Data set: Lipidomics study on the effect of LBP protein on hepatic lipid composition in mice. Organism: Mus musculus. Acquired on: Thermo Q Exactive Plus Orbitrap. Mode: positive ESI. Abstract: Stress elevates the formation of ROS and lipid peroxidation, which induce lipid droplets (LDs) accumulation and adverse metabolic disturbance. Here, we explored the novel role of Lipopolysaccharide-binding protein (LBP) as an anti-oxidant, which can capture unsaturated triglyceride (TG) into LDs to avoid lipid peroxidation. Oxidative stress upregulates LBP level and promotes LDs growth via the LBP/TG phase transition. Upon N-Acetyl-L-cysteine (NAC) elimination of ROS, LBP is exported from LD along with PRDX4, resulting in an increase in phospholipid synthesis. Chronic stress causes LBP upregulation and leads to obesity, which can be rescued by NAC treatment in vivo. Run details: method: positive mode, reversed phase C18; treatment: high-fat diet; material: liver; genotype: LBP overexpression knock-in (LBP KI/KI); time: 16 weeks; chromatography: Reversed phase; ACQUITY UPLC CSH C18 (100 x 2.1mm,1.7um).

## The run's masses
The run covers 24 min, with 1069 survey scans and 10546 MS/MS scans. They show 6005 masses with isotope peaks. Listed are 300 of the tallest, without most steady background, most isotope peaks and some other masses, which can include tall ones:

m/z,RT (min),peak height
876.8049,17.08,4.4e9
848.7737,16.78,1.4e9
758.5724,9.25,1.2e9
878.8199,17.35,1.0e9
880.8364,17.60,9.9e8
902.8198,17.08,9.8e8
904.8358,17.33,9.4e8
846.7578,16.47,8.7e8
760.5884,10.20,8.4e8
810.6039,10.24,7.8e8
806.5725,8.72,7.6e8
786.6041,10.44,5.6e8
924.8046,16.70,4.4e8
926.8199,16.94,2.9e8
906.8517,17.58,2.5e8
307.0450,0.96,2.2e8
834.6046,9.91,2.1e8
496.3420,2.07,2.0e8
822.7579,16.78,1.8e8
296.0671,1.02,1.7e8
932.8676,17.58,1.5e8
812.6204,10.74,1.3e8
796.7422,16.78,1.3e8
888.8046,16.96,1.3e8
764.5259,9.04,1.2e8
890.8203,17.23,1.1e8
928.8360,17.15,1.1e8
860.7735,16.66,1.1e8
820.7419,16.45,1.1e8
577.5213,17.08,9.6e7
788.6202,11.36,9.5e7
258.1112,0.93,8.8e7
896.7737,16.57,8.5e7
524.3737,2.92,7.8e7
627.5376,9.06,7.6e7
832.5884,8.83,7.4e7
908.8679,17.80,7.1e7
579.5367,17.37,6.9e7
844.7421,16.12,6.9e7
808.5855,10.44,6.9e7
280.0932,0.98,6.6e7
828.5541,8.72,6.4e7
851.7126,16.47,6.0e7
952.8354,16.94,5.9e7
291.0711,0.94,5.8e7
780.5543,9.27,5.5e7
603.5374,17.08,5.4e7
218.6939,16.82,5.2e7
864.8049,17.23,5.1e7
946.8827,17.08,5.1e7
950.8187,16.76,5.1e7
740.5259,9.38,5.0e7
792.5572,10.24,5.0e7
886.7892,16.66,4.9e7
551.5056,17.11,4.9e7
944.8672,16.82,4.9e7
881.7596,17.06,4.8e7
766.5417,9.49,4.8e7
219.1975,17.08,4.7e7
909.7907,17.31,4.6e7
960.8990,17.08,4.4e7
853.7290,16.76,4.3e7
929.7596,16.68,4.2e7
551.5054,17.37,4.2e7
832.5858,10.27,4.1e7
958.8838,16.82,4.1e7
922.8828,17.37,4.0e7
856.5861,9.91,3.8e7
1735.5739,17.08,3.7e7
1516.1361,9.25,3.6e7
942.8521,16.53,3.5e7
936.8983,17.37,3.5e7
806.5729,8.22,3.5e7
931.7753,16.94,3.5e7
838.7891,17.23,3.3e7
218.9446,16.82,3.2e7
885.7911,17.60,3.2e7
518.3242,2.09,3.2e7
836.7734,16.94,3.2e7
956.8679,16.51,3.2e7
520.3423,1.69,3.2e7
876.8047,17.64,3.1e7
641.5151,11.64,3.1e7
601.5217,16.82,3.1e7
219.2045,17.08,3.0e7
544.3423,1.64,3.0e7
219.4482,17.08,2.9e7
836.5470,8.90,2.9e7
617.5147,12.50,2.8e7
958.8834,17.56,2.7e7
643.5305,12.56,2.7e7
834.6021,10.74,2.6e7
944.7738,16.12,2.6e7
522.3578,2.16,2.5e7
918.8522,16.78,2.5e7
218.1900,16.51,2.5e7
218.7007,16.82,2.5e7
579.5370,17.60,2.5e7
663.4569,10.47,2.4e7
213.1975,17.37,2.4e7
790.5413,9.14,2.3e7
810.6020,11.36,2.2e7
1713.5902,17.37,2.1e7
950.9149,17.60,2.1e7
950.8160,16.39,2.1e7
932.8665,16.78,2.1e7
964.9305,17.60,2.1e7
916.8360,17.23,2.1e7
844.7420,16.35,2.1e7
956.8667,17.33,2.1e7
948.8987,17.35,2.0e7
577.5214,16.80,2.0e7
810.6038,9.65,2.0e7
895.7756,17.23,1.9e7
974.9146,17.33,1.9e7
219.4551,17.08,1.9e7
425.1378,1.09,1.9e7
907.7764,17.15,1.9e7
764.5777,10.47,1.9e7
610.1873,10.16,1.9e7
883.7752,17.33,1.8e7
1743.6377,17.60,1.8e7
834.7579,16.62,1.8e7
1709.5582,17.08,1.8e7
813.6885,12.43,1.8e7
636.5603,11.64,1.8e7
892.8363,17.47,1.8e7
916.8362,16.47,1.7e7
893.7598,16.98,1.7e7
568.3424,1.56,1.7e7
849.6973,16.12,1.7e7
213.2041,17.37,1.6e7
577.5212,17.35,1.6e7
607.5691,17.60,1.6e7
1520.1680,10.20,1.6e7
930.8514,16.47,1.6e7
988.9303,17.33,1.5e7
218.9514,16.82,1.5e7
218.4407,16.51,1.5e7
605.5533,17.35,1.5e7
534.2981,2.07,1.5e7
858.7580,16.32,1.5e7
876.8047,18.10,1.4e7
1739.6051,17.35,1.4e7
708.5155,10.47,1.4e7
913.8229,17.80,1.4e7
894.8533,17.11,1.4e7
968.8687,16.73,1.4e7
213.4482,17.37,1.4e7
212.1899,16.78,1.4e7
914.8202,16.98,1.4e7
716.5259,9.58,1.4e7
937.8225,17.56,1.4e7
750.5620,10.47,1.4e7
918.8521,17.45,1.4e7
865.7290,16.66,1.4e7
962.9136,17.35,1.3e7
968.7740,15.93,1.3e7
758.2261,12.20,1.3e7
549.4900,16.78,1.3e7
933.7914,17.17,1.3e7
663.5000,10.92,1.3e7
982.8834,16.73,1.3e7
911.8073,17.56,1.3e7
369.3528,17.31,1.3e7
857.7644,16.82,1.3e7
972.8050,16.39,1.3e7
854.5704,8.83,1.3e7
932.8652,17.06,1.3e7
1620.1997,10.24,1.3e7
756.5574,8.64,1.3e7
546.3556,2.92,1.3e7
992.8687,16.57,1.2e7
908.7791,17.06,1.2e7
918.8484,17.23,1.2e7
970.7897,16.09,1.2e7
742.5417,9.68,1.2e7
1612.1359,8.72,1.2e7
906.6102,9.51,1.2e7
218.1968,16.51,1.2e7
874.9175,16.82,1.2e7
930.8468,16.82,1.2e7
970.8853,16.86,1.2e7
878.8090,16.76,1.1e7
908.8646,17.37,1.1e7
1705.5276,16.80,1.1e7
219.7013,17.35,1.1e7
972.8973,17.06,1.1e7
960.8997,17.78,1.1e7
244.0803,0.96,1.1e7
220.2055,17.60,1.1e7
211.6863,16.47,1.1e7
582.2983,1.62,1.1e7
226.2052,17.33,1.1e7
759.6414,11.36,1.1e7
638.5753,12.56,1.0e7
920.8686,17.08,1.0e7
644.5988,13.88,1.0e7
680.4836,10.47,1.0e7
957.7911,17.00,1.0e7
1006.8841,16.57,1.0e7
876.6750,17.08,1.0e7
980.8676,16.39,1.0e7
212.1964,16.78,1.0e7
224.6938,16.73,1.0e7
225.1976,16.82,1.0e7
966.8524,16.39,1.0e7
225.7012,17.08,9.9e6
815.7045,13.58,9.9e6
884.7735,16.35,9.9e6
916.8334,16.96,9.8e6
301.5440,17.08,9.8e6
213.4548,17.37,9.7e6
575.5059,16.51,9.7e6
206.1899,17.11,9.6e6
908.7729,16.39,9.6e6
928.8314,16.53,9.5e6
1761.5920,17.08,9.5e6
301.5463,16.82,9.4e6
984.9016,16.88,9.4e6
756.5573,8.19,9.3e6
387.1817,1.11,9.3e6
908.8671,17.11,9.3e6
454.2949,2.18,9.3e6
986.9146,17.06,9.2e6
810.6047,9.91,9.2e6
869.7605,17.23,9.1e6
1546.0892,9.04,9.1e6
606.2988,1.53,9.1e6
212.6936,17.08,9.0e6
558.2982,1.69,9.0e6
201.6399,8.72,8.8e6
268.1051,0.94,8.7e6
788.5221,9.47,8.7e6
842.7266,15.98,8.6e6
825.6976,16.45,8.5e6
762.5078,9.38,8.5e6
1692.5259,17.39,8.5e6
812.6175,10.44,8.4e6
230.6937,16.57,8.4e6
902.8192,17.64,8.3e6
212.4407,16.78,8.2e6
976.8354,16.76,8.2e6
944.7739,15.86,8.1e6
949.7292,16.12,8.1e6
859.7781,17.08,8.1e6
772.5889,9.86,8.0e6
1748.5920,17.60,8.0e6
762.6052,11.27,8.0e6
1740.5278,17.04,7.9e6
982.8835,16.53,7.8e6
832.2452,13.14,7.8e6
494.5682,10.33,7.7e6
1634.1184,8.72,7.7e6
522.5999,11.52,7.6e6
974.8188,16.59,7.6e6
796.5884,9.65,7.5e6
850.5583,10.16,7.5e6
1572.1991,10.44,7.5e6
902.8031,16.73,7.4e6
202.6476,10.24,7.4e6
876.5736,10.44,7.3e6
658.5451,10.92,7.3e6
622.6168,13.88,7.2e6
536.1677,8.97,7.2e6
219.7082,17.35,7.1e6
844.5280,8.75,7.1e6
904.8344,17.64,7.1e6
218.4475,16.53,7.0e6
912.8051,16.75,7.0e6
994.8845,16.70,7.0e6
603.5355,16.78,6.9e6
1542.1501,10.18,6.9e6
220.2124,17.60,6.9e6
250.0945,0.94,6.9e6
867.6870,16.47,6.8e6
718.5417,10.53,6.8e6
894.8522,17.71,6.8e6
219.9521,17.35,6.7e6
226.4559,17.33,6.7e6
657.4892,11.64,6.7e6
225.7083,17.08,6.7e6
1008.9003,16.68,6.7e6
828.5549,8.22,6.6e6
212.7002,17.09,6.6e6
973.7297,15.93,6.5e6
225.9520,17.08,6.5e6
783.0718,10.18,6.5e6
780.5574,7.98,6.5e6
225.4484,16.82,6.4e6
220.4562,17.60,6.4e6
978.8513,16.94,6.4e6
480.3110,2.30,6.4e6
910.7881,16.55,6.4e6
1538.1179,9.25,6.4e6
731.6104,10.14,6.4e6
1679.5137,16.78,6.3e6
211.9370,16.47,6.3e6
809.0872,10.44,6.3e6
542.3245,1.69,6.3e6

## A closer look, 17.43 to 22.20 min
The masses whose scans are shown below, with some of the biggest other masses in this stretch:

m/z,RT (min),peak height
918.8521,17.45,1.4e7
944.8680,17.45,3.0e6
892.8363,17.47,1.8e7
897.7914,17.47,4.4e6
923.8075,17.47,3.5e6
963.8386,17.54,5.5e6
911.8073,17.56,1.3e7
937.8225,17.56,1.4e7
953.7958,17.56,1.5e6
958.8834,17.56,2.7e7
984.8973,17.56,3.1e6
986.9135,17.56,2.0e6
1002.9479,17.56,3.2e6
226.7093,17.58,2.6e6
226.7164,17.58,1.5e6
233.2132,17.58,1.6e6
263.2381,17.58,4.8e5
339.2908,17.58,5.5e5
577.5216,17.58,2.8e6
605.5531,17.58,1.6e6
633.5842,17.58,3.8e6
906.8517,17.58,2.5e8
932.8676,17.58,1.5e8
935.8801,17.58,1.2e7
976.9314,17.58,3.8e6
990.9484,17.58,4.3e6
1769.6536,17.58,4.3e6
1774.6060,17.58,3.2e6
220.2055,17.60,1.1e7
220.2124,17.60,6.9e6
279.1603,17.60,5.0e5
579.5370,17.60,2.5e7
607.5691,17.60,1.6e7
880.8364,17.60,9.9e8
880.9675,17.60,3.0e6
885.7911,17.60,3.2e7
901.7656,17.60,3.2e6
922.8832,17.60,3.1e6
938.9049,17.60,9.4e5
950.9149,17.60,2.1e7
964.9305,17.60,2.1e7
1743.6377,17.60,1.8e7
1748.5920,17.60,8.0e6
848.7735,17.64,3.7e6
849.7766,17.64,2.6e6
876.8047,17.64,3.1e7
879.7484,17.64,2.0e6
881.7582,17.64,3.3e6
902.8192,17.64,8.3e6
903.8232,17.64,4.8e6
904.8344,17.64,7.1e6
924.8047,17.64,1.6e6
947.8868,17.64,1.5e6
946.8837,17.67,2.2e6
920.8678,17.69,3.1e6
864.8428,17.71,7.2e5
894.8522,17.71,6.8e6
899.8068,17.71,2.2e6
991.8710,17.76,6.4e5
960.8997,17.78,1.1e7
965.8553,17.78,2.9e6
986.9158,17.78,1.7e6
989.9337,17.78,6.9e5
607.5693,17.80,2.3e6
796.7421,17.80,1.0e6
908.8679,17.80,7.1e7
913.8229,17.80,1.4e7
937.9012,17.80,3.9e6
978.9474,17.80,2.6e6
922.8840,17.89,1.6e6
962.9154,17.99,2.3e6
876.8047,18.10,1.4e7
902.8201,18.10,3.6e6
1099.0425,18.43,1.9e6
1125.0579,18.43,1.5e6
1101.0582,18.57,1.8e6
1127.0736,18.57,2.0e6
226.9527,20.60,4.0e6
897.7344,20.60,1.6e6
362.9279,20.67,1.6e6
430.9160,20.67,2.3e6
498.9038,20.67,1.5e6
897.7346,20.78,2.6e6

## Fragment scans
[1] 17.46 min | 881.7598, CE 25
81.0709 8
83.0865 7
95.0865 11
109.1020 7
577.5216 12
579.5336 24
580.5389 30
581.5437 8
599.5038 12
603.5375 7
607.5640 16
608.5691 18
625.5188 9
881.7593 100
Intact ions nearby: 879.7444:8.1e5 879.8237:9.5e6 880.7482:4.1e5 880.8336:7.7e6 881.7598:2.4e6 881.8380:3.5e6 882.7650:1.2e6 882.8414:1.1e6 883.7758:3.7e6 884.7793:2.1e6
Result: Ion formula C55H102NaO6+; adduct and structure open. The spectrum may be mixed.

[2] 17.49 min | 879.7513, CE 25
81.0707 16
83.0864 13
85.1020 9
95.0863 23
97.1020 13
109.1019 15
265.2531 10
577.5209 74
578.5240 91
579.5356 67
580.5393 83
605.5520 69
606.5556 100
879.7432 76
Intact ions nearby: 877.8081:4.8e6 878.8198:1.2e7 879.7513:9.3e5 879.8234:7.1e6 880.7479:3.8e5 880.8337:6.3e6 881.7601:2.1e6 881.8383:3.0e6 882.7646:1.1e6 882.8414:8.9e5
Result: Small ions: 109.1019 C8H13+, 97.1020 C7H13+, 95.0863 C7H11+, 83.0864 C6H11+, 81.0707 C6H9+. No formula scored well. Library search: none. The spectrum may be mixed.

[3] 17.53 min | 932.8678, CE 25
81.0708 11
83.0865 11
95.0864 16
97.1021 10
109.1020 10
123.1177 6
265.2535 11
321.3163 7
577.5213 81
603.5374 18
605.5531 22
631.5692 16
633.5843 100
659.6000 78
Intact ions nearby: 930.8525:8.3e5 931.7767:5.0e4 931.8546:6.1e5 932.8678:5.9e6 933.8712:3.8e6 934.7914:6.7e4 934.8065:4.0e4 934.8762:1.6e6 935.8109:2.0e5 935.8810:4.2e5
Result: Lipid: TG 56:2 (C59H110O6, [M+NH4]+).

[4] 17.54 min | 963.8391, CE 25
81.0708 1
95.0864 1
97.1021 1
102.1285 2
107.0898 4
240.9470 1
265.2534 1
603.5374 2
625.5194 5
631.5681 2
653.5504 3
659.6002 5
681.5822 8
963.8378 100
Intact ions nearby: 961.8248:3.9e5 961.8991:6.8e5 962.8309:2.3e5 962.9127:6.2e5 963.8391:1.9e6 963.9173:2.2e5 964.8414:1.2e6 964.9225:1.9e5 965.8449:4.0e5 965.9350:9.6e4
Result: Tentative composition C61H112NaO6+.

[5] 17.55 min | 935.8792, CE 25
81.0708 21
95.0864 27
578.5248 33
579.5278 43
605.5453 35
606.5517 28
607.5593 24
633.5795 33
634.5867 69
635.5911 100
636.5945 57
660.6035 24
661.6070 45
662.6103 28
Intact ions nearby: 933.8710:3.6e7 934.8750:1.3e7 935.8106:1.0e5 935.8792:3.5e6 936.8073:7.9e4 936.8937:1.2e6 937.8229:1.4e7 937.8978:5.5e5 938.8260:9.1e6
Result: Ion formula C58H115N2O6+; adduct and structure open. This ion alone may not settle the call. Estimated probability 0.91.

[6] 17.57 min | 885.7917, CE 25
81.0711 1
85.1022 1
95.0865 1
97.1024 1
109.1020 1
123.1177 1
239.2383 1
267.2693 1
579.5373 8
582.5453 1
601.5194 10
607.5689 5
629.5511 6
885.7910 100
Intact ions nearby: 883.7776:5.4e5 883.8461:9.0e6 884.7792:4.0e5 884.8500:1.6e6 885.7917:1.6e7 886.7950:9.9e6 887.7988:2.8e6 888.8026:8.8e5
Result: Tentative composition C55H106NaO6+.

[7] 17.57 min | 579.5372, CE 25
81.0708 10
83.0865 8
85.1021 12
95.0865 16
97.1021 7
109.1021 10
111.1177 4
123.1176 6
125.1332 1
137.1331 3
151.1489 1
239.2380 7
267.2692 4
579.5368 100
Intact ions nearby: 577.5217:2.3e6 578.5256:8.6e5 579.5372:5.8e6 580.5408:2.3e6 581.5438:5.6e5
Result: Comes out with scan 6, which has this ion among its fragments, so it may be a piece broken off in the ion source. Going by this scan only: Ion formula C37H71O4+; adduct and structure open. Estimated probability 0.99.

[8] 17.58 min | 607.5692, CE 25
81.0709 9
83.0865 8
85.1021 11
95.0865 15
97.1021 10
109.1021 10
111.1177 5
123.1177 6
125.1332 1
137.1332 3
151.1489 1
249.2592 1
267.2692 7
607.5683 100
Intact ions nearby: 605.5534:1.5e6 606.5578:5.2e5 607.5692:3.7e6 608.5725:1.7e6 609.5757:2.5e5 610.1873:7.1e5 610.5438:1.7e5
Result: Elutes with scan 6, which has this ion among its fragments, so it may be a piece broken off in the ion source. Going by this scan only: Ion formula C39H75O4+; adduct and structure open. Estimated probability 1.00.

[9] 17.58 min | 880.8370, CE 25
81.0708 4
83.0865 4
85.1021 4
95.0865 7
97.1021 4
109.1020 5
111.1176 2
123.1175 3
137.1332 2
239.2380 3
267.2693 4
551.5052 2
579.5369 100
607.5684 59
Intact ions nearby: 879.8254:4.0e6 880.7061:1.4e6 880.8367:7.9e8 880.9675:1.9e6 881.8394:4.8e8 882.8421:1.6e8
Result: Comes out with scan 6, and the two masses fit one molecule, C55H106O6, as [M+Na]+ there and [M+NH4]+ here. [M+NH4]+ of TG 52:0, C55H106O6 (rule-based lipid annotation). Only the total of carbons and double bonds is known.

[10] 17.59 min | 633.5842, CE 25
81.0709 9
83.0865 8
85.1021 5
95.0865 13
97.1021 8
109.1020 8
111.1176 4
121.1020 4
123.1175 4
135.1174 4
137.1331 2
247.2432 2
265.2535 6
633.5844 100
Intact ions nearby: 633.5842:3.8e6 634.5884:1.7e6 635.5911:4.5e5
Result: Ion formula C41H77O4+; adduct and structure open. Estimated probability 0.94. Class: Glycerolipids.

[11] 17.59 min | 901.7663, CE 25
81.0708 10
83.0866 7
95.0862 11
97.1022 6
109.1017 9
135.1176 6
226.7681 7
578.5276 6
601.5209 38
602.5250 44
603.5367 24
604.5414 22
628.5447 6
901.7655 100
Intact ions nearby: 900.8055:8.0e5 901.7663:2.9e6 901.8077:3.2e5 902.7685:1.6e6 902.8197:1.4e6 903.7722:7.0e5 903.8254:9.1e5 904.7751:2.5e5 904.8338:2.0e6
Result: Comes out with scan 9, and the two masses fit one molecule, C55H106O6, as [M+NH4]+ there and [M+K]+ here. So this ion is probably C55H106KO6+.

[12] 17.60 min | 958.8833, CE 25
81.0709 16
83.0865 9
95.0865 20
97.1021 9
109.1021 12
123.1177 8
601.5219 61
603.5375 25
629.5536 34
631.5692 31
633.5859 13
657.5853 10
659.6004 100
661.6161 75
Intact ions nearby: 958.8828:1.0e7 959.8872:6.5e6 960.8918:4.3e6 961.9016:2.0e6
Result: Lipid: TG 58:3 (C61H112O6, [M+NH4]+).

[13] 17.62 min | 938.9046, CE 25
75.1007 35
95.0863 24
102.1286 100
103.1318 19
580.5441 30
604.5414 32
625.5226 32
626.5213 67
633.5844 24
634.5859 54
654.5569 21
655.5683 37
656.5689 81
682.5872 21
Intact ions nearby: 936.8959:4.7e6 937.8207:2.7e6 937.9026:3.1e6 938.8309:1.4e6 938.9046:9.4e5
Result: Ion formula C59H118NO6+; adduct and structure open. What was isolated is the M+2 isotope of that ion. The spectrum may be mixed.

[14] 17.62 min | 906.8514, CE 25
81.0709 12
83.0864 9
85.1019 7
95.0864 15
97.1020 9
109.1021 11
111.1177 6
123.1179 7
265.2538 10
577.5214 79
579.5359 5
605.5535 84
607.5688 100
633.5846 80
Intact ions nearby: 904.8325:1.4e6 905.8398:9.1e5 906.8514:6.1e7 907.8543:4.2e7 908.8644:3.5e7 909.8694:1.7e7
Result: [M+NH4]+ of TG 54:1, C57H108O6 (rule-based lipid annotation).

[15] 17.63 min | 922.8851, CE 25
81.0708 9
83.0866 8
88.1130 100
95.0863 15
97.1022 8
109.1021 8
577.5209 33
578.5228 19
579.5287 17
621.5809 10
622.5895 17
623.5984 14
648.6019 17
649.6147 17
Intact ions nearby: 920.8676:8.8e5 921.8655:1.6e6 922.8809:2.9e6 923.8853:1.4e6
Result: Ion formula C58H116NO6+; adduct and structure open. Estimated probability 0.92. Class: Glycerolipids.

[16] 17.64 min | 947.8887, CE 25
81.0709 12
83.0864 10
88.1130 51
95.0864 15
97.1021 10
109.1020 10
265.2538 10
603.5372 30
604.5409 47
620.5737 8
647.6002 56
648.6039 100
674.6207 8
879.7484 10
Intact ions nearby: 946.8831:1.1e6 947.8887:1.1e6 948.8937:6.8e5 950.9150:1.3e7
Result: Ion formula C60H116NO6+; adduct and structure open. What was isolated is the M+1 isotope of that ion.

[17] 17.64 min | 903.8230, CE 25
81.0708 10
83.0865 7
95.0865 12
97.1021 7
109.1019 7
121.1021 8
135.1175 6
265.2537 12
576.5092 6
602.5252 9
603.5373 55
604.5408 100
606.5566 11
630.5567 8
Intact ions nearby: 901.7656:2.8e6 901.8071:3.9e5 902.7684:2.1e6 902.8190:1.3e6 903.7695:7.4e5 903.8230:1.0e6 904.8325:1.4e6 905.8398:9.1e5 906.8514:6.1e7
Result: Ion formula C57H108NO6+; adduct and structure open. What was isolated is the M+1 isotope of that ion.

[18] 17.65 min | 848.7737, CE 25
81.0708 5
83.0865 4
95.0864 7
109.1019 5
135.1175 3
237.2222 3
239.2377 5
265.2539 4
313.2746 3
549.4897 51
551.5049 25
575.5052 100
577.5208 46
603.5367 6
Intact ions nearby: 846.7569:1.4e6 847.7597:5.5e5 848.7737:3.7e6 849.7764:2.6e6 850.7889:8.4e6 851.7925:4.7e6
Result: [M+NH4]+ of TG 50:2, C53H98O6 (rule-based lipid annotation).

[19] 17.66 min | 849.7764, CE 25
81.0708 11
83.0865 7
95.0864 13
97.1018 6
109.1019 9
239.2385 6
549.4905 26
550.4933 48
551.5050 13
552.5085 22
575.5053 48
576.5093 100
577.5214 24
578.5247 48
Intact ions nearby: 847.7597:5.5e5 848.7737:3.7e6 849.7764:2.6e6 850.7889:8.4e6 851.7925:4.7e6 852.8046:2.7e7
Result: Ion formula C53H102NO6+; adduct and structure open. What was isolated is the M+1 isotope of that ion.

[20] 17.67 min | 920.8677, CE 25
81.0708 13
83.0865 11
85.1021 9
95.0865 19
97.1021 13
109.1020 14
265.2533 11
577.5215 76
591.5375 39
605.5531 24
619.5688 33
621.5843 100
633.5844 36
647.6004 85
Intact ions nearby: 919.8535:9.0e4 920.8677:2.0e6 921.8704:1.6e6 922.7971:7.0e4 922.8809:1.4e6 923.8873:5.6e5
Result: triacylglycerol; TG 55:1; C58H110O6; [M+NH4]+.

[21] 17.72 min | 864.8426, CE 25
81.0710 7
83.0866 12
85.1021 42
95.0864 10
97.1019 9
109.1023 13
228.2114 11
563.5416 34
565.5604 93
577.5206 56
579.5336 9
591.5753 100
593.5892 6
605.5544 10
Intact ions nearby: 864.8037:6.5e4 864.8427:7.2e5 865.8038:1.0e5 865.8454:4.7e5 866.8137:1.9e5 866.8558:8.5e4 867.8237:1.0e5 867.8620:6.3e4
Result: Likely formula C55H106O5 ([M+NH4]+, ion C55H110NO5+). Estimated probability 0.98.

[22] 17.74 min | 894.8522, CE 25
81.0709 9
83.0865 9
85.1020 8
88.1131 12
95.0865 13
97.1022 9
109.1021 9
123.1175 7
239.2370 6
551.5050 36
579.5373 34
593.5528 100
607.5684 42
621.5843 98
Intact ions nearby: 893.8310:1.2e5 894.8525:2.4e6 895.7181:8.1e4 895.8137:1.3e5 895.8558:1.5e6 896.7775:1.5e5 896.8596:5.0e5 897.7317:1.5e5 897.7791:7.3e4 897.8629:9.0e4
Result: Ion formula C56H112NO6+; adduct and structure open.

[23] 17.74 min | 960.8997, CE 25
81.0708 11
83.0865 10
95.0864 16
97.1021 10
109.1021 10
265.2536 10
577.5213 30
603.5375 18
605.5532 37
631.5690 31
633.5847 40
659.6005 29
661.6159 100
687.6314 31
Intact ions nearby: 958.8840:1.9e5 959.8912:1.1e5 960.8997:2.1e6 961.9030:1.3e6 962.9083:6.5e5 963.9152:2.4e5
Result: Lipid: TG 58:2 (C61H114O6, [M+NH4]+).

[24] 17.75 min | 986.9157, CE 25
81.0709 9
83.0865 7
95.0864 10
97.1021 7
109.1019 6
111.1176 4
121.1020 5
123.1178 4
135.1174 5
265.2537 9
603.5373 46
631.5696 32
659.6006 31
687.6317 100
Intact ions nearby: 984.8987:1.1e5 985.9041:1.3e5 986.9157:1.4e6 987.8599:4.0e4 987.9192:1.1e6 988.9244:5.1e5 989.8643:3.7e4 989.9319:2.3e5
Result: [M+NH4]+ of TG 60:3, C63H116O6 (rule-based lipid annotation).

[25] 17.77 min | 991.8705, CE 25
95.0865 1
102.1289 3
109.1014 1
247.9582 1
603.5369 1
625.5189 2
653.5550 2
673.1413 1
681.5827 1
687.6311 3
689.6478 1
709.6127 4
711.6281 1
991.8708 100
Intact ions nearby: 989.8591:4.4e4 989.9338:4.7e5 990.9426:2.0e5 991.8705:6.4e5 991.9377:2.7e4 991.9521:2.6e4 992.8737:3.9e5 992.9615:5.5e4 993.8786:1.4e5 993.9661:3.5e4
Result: Comes out with scan 24, and the two masses fit one molecule, C63H116O6, as [M+NH4]+ there and [M+Na]+ here. The ion is then C63H116NaO6+.

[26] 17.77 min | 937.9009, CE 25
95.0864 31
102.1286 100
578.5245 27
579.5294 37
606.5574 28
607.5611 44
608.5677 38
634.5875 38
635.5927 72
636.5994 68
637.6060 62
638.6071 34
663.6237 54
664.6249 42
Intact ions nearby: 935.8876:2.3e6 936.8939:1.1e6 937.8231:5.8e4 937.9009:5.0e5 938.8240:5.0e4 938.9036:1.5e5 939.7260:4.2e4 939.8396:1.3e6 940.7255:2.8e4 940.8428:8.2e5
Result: Tentative composition C59H118NO6+. What was isolated is the M+1 isotope of that ion. Estimated probability 0.84.

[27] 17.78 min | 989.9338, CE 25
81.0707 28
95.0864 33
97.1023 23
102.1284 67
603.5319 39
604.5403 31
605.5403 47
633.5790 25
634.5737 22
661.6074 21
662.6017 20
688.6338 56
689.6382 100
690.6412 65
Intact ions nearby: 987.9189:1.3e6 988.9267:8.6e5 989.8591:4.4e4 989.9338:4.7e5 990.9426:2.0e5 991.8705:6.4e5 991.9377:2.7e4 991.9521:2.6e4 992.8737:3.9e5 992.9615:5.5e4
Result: Ion formula C63H122NO6+; adduct and structure open. What was isolated is the M+1 isotope of that ion. Estimated probability 0.97.

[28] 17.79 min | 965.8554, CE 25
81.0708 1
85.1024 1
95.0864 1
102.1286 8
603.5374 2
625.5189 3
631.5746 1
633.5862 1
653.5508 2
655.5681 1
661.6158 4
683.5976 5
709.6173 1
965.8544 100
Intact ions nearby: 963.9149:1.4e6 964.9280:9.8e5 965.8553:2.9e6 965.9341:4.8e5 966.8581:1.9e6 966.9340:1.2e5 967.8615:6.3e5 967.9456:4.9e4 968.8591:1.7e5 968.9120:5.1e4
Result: Elutes with scan 23, and together they fit one molecule, C61H114O6, as [M+NH4]+ there and [M+Na]+ here. So this ion is probably C61H114NaO6+.

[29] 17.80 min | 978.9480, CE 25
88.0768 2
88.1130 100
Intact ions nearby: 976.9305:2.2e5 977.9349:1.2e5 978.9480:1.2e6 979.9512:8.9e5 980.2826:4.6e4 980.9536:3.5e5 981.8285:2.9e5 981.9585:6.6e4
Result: Ion formula C62H124NO6+; adduct and structure open. Estimated probability 0.96. Class: Glycerolipids.

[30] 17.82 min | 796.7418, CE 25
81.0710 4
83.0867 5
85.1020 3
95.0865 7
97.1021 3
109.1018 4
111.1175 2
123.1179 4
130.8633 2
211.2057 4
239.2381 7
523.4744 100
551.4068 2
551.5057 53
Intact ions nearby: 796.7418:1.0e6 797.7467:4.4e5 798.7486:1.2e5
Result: triacylglycerol; TG 46:0; C49H94O6; [M+NH4]+.

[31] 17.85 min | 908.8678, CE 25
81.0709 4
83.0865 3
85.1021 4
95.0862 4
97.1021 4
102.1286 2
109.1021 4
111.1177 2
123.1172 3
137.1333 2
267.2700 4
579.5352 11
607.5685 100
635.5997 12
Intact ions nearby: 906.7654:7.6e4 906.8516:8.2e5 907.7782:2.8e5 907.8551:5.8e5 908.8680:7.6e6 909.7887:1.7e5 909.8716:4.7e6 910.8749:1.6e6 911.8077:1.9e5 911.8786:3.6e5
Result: triacylglycerol; TG 54:0; C57H110O6; [M+NH4]+.

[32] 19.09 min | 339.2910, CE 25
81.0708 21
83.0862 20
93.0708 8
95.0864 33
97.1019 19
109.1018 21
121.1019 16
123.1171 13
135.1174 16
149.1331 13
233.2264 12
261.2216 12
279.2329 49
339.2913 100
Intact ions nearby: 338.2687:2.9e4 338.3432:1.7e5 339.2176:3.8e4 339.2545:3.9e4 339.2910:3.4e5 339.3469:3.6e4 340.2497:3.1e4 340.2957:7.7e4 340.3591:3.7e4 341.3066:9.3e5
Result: Ion formula C21H39O3+; adduct and structure open. Possibly formed in the source. Estimated probability 1.00.

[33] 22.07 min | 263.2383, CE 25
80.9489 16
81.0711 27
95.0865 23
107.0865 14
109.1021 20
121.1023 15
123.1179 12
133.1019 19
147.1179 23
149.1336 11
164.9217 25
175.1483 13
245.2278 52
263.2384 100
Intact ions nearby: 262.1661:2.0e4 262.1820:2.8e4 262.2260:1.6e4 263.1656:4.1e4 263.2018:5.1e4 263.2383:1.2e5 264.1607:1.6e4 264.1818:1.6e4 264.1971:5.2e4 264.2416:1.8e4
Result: Ion formula C18H31O+; adduct and structure open. Estimated probability 1.00.

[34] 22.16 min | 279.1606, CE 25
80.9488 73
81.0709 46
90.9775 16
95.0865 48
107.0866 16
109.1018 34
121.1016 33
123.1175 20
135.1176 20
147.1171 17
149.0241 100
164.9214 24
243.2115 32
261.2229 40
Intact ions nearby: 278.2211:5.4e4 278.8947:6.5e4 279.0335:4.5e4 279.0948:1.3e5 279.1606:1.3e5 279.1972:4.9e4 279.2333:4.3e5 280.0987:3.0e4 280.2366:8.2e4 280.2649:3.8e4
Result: Ion formula C16H23O4+; adduct and structure open. Estimated probability 0.91.

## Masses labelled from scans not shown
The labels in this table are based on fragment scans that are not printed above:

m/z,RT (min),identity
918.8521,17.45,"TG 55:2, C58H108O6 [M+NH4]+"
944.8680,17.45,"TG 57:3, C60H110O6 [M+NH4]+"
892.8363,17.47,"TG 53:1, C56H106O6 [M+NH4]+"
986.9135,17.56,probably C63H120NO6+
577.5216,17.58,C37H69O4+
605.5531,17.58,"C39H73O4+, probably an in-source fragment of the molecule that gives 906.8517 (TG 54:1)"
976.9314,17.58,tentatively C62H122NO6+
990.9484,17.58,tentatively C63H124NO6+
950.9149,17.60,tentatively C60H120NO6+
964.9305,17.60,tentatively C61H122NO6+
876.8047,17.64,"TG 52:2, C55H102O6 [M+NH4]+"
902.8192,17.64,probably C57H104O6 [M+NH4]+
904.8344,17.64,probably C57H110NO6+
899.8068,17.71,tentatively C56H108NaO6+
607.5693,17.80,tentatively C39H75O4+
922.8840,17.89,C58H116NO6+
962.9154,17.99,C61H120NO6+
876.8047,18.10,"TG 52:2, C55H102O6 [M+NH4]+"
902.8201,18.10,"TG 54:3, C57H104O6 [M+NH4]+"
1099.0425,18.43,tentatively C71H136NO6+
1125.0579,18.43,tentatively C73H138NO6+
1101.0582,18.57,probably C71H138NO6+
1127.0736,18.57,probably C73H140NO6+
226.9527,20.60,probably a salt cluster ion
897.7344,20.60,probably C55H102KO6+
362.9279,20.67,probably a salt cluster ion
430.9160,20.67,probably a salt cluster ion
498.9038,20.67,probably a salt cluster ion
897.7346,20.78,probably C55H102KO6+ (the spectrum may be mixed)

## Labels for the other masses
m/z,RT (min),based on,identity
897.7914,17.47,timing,probably [M+Na]+ of the molecule that gives 892.8363 (TG 53:1)
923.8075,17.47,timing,probably [M+Na]+ of the molecule that gives 918.8521 (TG 55:2)
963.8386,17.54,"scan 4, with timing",probably [M+Na]+ of the molecule that gives 958.8834 (TG 58:3)
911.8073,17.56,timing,probably [M+Na]+ of the molecule that gives 906.8517 (TG 54:1)
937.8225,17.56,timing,probably [M+Na]+ of the molecule that gives 932.8676 (TG 56:2)
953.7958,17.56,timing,probably [M+K]+ of the molecule that gives 932.8676 (TG 56:2)
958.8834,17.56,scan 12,"TG 58:3, C61H112O6 [M+NH4]+"
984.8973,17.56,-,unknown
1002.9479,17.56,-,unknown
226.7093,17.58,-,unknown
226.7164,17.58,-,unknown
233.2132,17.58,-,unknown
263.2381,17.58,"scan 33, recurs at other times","C18H31O+ (perhaps background, or a peak's tail)"
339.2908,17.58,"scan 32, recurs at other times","C21H39O3+ (perhaps background, or a peak's tail)"
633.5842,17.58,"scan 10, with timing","C41H77O4+, probably an in-source fragment of the molecule that gives 906.8517 (TG 54:1)"
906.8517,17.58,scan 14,"TG 54:1, C57H108O6 [M+NH4]+"
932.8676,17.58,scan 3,"TG 56:2, C59H110O6 [M+NH4]+"
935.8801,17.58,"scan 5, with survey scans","probably an isotope peak of 932.8676, and not the ion that its scan alone suggests"
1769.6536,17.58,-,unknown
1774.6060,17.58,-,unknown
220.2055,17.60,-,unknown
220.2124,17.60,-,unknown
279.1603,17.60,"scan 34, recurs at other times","C16H23O4+ (perhaps background, or a peak's tail)"
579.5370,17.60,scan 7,C37H71O4+
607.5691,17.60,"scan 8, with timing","C39H75O4+, probably an in-source fragment of the molecule that gives 906.8517 (TG 54:1)"
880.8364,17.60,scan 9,"TG 52:0, C55H106O6 [M+NH4]+"
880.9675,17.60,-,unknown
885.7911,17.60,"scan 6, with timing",probably [M+Na]+ of the molecule that gives 880.8364 (TG 52:0)
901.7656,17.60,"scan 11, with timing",probably [M+K]+ of the molecule that gives 880.8364 (TG 52:0)
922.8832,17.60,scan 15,C58H116NO6+
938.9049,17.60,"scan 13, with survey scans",probably an isotope peak of 937.9021
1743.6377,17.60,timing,probably [2M+NH4]+ of the molecule that gives 880.8364 (TG 52:0)
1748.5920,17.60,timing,probably [2M+Na]+ of the molecule that gives 880.8364 (TG 52:0)
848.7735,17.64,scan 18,"TG 50:2, C53H98O6 [M+NH4]+"
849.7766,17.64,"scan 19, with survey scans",probably an isotope peak of 848.7735
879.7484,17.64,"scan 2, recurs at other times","unknown (perhaps background, or a peak's tail)"
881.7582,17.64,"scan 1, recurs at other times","probably C55H102NaO6+ (the spectrum may be mixed) (perhaps background, or a peak's tail)"
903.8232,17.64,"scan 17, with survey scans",probably an isotope peak of 902.8192
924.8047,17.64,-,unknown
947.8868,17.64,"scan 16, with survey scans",probably an isotope peak of 946.8837
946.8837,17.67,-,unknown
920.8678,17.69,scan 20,"TG 55:1, C58H110O6 [M+NH4]+"
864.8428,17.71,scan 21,probably C55H106O5 [M+NH4]+
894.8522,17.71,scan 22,probably C56H112NO6+
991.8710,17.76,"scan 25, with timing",probably [M+Na]+ of the molecule that gives 986.9158 (TG 60:3)
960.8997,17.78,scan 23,"TG 58:2, C61H114O6 [M+NH4]+"
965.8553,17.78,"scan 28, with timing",probably [M+Na]+ of the molecule that gives 960.8997 (TG 58:2)
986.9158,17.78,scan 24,"TG 60:3, C63H116O6 [M+NH4]+"
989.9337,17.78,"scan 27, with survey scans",probably an isotope peak of 988.9266
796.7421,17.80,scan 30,"TG 46:0, C49H94O6 [M+NH4]+"
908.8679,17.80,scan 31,"TG 54:0, C57H110O6 [M+NH4]+"
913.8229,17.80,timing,probably [M+Na]+ of the molecule that gives 908.8679 (TG 54:0)
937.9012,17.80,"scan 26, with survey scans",probably an isotope peak of 936.8954
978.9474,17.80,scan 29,C62H124NO6+

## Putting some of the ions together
- At 17.45 min, 2 masses probably come from one molecule, TG 55:2 (C58H108O6): 918.8521 [M+NH4]+ and 923.8075 [M+Na]+.
- At 17.47 min, 2 masses probably come from one molecule, TG 53:1 (C56H106O6): 892.8363 [M+NH4]+ and 897.7914 [M+Na]+.
- At 17.56 min, 2 masses probably come from one molecule, TG 58:3 (C61H112O6): 958.8834 [M+NH4]+ and 963.8386 [M+Na]+.
- At 17.58 min, 5 masses probably come from one molecule, TG 54:1 (C57H108O6): 906.8517 [M+NH4]+, 911.8073 [M+Na]+, 605.5531 fragment, 607.5691 fragment and 633.5842 fragment.
- At 17.58 min, 3 masses probably come from one molecule, TG 56:2 (C59H110O6): 932.8676 [M+NH4]+, 937.8225 [M+Na]+ and 953.7958 [M+K]+.
- At 17.60 min, 5 masses probably come from one molecule, TG 52:0 (C55H106O6): 880.8364 [M+NH4]+, 885.7911 [M+Na]+, 901.7656 [M+K]+, 1748.5920 [2M+Na]+ and 1743.6377 [2M+NH4]+.
- At 17.78 min, 2 masses probably come from one molecule, TG 58:2 (C61H114O6): 960.8997 [M+NH4]+ and 965.8553 [M+Na]+.
- At 17.78 min, 2 masses probably come from one molecule, TG 60:3 (C63H116O6): 986.9158 [M+NH4]+ and 991.8710 [M+Na]+.
- At 17.80 min, 2 masses probably come from one molecule, TG 54:0 (C57H110O6): 908.8679 [M+NH4]+ and 913.8229 [M+Na]+.